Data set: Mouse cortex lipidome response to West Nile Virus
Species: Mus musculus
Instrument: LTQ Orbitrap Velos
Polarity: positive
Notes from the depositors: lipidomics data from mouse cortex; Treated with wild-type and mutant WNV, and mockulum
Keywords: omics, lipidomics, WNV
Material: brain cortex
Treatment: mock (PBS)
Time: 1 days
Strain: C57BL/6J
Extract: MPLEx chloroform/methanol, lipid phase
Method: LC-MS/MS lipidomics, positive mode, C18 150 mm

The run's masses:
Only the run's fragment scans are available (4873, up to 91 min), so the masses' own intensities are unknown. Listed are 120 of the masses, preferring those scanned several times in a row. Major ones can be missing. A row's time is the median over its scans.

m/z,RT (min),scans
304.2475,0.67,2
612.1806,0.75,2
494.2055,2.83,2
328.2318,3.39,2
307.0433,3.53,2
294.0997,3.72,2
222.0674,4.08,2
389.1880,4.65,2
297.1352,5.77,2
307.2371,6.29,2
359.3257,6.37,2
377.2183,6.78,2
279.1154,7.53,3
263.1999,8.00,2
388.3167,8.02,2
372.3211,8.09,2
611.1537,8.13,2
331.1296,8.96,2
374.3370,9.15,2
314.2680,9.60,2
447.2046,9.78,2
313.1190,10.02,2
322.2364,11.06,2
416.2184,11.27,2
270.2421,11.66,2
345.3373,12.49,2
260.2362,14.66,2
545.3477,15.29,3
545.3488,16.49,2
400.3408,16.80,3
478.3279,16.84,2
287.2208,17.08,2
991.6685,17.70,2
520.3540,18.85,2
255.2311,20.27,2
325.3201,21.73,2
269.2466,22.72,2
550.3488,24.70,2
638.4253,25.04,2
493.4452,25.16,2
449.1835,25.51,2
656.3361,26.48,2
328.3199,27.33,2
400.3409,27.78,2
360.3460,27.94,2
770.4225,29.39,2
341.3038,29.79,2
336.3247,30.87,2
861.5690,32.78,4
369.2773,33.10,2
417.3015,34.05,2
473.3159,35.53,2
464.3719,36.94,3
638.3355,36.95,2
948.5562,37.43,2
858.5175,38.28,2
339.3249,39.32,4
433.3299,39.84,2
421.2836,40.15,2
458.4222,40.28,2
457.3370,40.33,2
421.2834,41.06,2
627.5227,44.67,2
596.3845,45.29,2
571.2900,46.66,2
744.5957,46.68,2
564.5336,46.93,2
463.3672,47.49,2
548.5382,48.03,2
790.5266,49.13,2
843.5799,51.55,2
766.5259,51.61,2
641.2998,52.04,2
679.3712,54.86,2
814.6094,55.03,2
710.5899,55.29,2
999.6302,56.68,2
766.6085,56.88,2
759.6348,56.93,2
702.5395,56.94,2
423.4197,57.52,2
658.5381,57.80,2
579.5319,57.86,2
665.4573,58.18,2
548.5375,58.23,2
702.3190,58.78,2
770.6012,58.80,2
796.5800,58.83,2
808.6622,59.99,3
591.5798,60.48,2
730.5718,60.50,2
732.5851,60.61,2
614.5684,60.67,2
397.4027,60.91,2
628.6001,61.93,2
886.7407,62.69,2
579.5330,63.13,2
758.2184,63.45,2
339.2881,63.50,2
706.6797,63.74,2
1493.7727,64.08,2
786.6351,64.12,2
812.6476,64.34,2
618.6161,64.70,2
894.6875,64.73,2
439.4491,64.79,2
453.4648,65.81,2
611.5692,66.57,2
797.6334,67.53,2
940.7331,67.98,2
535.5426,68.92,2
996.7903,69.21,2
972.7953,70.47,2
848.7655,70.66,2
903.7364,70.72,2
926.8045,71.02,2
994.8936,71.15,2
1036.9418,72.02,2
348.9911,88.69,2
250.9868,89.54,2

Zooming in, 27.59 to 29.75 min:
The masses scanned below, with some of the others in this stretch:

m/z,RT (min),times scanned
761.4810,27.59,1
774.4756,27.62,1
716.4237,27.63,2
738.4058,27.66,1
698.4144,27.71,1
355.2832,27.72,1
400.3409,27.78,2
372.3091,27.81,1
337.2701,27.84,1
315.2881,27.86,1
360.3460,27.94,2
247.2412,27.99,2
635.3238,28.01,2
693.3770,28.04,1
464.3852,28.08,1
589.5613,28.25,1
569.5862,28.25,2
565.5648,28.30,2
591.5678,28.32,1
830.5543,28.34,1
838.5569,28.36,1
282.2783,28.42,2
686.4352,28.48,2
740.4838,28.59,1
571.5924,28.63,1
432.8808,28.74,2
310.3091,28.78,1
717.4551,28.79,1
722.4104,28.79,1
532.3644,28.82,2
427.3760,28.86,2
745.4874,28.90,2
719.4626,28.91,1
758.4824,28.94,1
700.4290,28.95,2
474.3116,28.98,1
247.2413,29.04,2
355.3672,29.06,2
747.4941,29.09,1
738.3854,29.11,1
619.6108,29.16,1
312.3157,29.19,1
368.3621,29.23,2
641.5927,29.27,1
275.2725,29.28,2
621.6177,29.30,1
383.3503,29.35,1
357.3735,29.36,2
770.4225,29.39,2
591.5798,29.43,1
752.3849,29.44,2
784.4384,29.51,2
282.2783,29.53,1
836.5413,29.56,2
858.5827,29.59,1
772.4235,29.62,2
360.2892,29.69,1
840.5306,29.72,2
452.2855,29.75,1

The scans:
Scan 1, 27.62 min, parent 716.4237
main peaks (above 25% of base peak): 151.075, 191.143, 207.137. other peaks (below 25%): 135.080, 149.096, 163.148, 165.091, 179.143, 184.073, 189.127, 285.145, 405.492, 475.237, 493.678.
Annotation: Tentative composition C42H58N3O7+. (p = 0.67).
Peak assignments: 207.137 C13H19O2+; 191.143 C13H19O+; 179.143 C12H19O+; 165.091 C10H13O2+; 163.148 C12H19+; 151.075 C9H11O2+; 149.096 C10H13O+; 135.080 C9H11O+
Ranked candidates for C42H57N3O7 [M+H]+: Cc1cc(C(C)(C)C)c(O)c(C)c1Cn1c(=O)n(Cc2c(C)cc(C(C)(C)C)c(O)c2C)c(=O)n(Cc2c(C)c(O)c(C(C)(C)C)c(O)c2C)c1=O (in silico): 0.16; something else: 0.84

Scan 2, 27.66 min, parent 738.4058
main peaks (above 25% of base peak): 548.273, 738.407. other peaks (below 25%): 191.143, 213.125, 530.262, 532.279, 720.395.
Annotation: Candidate ion formulas, none certain: C42H57N3NaO7+ 0.21. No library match.

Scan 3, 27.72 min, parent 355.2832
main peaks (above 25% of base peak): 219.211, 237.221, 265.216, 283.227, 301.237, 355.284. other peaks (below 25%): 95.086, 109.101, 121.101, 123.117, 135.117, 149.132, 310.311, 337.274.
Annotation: Ion formula C21H39O4+; adduct and structure open. (p = 0.96).
Peak assignments: 355.284 C21H39O4+ precursor; 337.274 C21H37O3+ (loss of H2O); 301.237 C17H33O4+ (loss of C4H6); 283.227 C17H31O3+ (loss of C4H8O); 265.216 C17H29O2+ (loss of C4H10O2); 237.221 C16H29O+; 219.211 C16H27+; 149.132 C11H17+; 135.117 C10H15+; 123.117 C9H15+; 121.101 C9H13+; 109.101 C8H13+; 95.086 C7H11+
Ranked candidates for C21H38O4 [M+H]+: 1,6-dioxacyclotricosane-7,23-dione, O=C1CCCCCCCCCCCCCCCC(=O)OCCCCO1: 0.25; something else: 0.75

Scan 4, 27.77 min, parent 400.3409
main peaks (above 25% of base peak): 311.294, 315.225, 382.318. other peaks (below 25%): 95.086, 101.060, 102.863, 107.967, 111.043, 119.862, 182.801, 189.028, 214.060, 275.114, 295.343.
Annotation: Tentative composition C23H46NO4+. A better scan would help confirm this. (p = 0.83).
Peak assignments: 311.294 C20H39O2+ (loss of C3H7NO2); 111.043 C6H7O2+; 101.060 C5H9O2+; 95.086 C7H11+

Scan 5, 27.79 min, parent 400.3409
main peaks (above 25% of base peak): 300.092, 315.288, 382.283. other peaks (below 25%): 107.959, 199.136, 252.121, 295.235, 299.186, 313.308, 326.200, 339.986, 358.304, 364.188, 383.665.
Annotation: Tentative composition C23H46NO4+. Much of the strong signal is not assigned to this ion.

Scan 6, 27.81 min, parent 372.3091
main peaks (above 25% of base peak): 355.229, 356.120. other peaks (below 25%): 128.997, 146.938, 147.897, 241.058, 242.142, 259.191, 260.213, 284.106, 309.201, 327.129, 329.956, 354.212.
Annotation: Tentative composition C21H42NO4+. A better scan would help confirm this. Much of the strong signal is not assigned to this ion.

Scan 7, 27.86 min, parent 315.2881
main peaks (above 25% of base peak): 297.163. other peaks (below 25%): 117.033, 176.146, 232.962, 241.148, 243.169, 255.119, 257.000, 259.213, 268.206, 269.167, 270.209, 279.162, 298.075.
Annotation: Tentative composition C19H39O3+. This ion alone may not settle the call. Much of the strong signal is not assigned to this ion.

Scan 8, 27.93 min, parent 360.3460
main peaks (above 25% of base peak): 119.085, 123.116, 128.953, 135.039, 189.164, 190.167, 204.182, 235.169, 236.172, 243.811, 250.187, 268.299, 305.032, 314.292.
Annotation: Fragments with one fitting formula: 123.116 C9H15+, 119.085 C9H11+. No formula scored well. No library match.

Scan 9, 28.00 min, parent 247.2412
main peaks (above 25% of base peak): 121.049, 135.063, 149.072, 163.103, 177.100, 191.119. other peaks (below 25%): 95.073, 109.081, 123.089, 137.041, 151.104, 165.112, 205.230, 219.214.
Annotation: Ion formula C18H31+; adduct and structure open. A better scan would help confirm this. Much of the strong signal is not assigned to this ion.

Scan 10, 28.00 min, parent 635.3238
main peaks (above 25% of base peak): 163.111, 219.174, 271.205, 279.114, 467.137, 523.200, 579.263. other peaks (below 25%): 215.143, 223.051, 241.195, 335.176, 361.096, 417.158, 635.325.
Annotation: Losses from the precursor: C4H8 to 579.263. Fragments with one fitting formula: 163.111 C11H15O+. No formula scored well. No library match.

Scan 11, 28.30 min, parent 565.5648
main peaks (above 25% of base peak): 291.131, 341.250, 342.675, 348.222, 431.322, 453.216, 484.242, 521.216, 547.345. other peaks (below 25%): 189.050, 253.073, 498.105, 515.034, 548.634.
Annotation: Ion formula C36H73N2O2+; adduct and structure open. A better scan would help confirm this.

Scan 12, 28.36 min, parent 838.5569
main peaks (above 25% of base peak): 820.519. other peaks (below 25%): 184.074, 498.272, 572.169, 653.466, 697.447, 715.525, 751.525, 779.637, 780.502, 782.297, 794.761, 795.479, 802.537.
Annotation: Tentative composition C46H81NO10P+.

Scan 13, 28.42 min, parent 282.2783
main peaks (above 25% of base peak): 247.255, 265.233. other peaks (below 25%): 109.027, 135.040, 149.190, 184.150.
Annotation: Tentative composition C18H36NO+. Much of the strong signal is not assigned to this ion.

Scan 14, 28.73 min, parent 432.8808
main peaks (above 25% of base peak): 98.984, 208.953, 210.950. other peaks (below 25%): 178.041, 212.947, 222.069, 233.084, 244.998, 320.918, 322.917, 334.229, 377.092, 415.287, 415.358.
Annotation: Reads as inorganic or metal-containing ion. (p = 0.80)

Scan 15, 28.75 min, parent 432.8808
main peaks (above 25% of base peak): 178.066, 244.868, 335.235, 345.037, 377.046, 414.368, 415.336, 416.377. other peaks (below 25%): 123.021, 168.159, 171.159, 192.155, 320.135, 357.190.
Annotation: Reads as inorganic or metal-containing ion. A better scan would help confirm this. (p = 0.78)

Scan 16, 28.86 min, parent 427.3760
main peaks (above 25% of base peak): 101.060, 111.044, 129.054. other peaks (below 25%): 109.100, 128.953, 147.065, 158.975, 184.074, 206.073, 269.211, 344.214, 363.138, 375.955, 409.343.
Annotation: C26H51O4+; most likely C26H50O4 as [M+H]+. No structure assigned. (p = 0.99). Likely class: Fatty Acyls.
Peak assignments: 147.065 C6H11O4+; 129.054 C6H9O3+; 111.044 C6H7O2+; 101.060 C5H9O2+
Ranked candidates for C26H50O4 [M+H]+: bis(8-methylnonyl) hexanedioate, CC(C)CCCCCCCOC(=O)CCCCC(=O)OCCCCCCCC(C)C: 0.21; didecyl hexanedioate, CCCCCCCCCCOC(=O)CCCCC(=O)OCCCCCCCCCC: 0.08; bis(5-methyl-2-propan-2-ylhexyl) hexanedioate, CC(C)CCC(COC(=O)CCCCC(=O)OCC(CCC(C)C)C(C)C)C(C)C: 0.03; something else: 0.68

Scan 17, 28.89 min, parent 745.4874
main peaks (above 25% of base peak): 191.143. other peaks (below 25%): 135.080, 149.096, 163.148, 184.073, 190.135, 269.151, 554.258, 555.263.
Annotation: Fragments with one fitting formula: 149.096 C10H13O+. Candidate ion formulas, none certain: C43H69O10+ 0.15. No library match.

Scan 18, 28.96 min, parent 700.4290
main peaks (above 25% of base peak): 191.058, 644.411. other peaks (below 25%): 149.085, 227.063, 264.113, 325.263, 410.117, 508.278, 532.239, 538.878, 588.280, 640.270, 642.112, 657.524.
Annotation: Tentative composition C42H58N3O6+. This ion alone may not settle the call.

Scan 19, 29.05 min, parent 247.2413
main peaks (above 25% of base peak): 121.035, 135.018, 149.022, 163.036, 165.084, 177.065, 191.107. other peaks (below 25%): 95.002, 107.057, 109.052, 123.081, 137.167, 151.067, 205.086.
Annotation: Ion formula C18H31+; adduct and structure open. A better scan would help confirm this. Much of the strong signal is not assigned to this ion.

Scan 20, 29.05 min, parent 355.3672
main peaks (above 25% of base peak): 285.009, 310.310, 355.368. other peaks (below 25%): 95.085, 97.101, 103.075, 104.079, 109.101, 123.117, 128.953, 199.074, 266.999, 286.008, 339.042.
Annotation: Reads as siloxane background ion. (p = 0.95)

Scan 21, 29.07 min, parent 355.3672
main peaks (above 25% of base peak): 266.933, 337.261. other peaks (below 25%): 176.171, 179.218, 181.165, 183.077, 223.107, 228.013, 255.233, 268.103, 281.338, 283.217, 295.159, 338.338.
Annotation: Ion formula C22H47N2O+; adduct and structure open. A better scan would help confirm this. Much of the strong signal is not assigned to this ion.

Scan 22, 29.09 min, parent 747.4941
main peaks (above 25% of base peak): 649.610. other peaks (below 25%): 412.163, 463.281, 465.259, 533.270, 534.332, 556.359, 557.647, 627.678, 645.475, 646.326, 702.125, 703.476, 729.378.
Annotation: Tentative composition C41H73NaO8P+. A better scan would help confirm this.

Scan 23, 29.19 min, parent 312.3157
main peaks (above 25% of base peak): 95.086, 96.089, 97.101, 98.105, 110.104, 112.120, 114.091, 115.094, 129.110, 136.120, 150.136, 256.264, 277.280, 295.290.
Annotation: Losses from the precursor: NH3 to 295.290, H2O + NH3 to 277.280. Fragments with one fitting formula: 97.101 C7H13+, 95.086 C7H11+. No formula scored well. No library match.

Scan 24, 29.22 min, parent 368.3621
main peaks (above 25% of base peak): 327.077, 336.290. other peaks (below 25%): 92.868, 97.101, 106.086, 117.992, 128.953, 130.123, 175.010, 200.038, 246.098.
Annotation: Fragments with one fitting formula: 130.123 C7H16NO+, 106.086 C4H12NO2+. No formula scored well. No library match.

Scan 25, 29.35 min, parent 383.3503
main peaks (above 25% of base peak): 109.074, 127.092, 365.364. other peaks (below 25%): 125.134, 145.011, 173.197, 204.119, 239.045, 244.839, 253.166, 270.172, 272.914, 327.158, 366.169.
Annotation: Ion formula C24H47O3+; adduct and structure open. A better scan would help confirm this. Much of the strong signal is not assigned to this ion.

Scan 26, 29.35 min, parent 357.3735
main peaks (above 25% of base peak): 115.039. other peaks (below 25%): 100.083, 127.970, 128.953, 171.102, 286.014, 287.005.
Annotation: Fragments with one fitting formula: 115.039 C5H7O3+. No formula scored well. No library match.

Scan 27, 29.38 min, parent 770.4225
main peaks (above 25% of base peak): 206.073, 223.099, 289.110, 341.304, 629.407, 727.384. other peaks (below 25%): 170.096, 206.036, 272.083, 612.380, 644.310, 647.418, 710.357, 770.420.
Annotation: Losses from the precursor: C2H8NO4P to 629.407. Fragments with one fitting formula: 170.096 C12H12N+. No formula scored well. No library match.

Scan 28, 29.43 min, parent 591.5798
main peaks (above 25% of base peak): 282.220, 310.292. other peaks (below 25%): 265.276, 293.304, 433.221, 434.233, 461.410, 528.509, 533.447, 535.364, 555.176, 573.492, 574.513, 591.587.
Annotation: Tentative composition C38H75N2O2+. Much of the strong signal is not assigned to this ion.

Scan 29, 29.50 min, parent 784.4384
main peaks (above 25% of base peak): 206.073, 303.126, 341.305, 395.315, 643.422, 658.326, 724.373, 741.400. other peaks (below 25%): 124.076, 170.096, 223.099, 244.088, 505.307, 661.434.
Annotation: Losses from the precursor: C2H8NO4P to 643.422. Fragments with one fitting formula: 170.096 C12H12N+, 124.076 C7H10NO+. No formula scored well. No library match.

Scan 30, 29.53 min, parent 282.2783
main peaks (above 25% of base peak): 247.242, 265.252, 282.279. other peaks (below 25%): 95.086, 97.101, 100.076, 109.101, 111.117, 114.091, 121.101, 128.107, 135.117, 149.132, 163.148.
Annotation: A weak lead: FA 18:1 amide, C18H35NO, [M+H]+. (p = 0.53).
Peak assignments: 282.279 C18H36NO+ precursor; 265.252 C18H33O+ (loss of NH3); 247.242 C18H31+ (loss of H2O + NH3); 149.132 C11H17+; 135.117 C10H15+; 128.107 C7H14NO+; 121.101 C9H13+; 114.091 C6H12NO+; 111.117 C8H15+; 109.101 C8H13+; 100.076 C5H10NO+; 97.101 C7H13+; 95.086 C7H11+

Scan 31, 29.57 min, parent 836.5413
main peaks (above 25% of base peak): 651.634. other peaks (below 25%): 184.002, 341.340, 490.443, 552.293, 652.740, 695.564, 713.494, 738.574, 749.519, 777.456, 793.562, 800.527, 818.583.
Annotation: Ion formula C46H79NO10P+; adduct and structure open. A better scan would help confirm this. Much of the strong signal is not assigned to this ion.

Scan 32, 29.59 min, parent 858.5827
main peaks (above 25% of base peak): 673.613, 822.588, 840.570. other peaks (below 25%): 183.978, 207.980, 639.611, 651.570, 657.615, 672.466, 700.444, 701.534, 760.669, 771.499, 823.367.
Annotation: Tentative composition C46H85NO11P+. A better scan would help confirm this.

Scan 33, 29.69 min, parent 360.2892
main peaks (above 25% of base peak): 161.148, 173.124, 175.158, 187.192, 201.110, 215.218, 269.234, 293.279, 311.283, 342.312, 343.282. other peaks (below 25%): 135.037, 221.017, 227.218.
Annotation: Tentative composition C23H38NO2+. A better scan would help confirm this. Much of the strong signal is not assigned to this ion.

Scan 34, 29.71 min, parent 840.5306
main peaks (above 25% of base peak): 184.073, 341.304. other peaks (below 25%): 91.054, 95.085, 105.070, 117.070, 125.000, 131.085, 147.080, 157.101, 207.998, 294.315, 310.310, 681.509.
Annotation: Fragments with one fitting formula: 157.101 C12H13+, 131.085 C10H11+, 117.070 C9H9+, 105.070 C8H9+, 95.085 C7H11+, 91.054 C7H7+. No formula scored well. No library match.

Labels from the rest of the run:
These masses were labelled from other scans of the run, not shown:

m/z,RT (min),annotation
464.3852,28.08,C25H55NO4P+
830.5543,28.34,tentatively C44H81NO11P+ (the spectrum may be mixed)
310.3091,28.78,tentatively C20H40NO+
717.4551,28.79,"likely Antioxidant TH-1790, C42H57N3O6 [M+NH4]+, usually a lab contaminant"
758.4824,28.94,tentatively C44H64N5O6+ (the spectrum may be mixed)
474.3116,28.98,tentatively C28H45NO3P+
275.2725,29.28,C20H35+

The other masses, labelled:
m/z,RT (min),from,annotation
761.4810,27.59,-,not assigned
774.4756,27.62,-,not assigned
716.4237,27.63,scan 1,tentatively C42H58N3O7+
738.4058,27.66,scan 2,not assigned
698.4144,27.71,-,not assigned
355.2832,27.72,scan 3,C21H39O4+
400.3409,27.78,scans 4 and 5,tentatively C23H46NO4+
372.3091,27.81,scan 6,tentatively C21H42NO4+ (the spectrum may be mixed)
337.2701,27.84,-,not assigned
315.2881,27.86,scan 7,tentatively C19H39O3+ (the spectrum may be mixed)
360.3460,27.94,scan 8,not assigned
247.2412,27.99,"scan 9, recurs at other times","probably C18H31+ (the spectrum may be mixed) (perhaps background, or a peak's tail)"
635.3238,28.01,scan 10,not assigned
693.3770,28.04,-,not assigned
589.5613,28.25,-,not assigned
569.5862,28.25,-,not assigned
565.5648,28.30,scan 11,probably C36H73N2O2+
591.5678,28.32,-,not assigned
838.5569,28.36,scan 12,tentatively C46H81NO10P+
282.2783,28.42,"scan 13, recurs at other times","tentatively C18H36NO+ (the spectrum may be mixed) (perhaps background, or a peak's tail)"
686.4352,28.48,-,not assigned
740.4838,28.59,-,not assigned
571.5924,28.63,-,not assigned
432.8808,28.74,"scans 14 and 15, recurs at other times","probably an inorganic or metal-containing ion (perhaps background, or a peak's tail)"
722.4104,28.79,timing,"probably [M+Na]+ of the molecule that gives 717.4551 (likely Antioxidant TH-1790), usually a lab contaminant"
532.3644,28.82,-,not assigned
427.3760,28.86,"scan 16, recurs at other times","probably C26H50O4 [M+H]+ (perhaps background, or a peak's tail)"
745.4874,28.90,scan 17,not assigned
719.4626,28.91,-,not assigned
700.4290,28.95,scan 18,tentatively C42H58N3O6+
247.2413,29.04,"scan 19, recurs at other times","probably C18H31+ (the spectrum may be mixed) (perhaps background, or a peak's tail)"
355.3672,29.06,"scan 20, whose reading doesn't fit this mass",not assigned
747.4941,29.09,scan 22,tentatively C41H73NaO8P+
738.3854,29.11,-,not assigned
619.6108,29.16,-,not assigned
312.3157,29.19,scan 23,not assigned
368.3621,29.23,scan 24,not assigned
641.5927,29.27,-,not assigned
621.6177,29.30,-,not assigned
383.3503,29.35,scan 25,probably C24H47O3+ (the spectrum may be mixed)
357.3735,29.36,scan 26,not assigned
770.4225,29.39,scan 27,not assigned
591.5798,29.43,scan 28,tentatively C38H75N2O2+ (the spectrum may be mixed)
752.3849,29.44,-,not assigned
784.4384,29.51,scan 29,not assigned
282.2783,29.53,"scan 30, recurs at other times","tentatively FA 18:1 amide, C18H35NO [M+H]+, usually a lab contaminant (perhaps background, or a peak's tail)"
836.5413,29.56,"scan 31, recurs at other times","probably C46H79NO10P+ (the spectrum may be mixed) (perhaps background, or a peak's tail)"
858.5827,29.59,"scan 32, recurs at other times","tentatively C46H85NO11P+ (perhaps background, or a peak's tail)"
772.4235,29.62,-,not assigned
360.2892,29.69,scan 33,tentatively C23H38NO2+ (the spectrum may be mixed)
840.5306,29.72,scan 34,not assigned
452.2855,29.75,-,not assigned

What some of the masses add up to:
- At 28.79 min, 2 masses probably come from one molecule, likely Antioxidant TH-1790 (C42H57N3O6), usually a lab contaminant: 717.4551 [M+NH4]+ and 722.4104 [M+Na]+.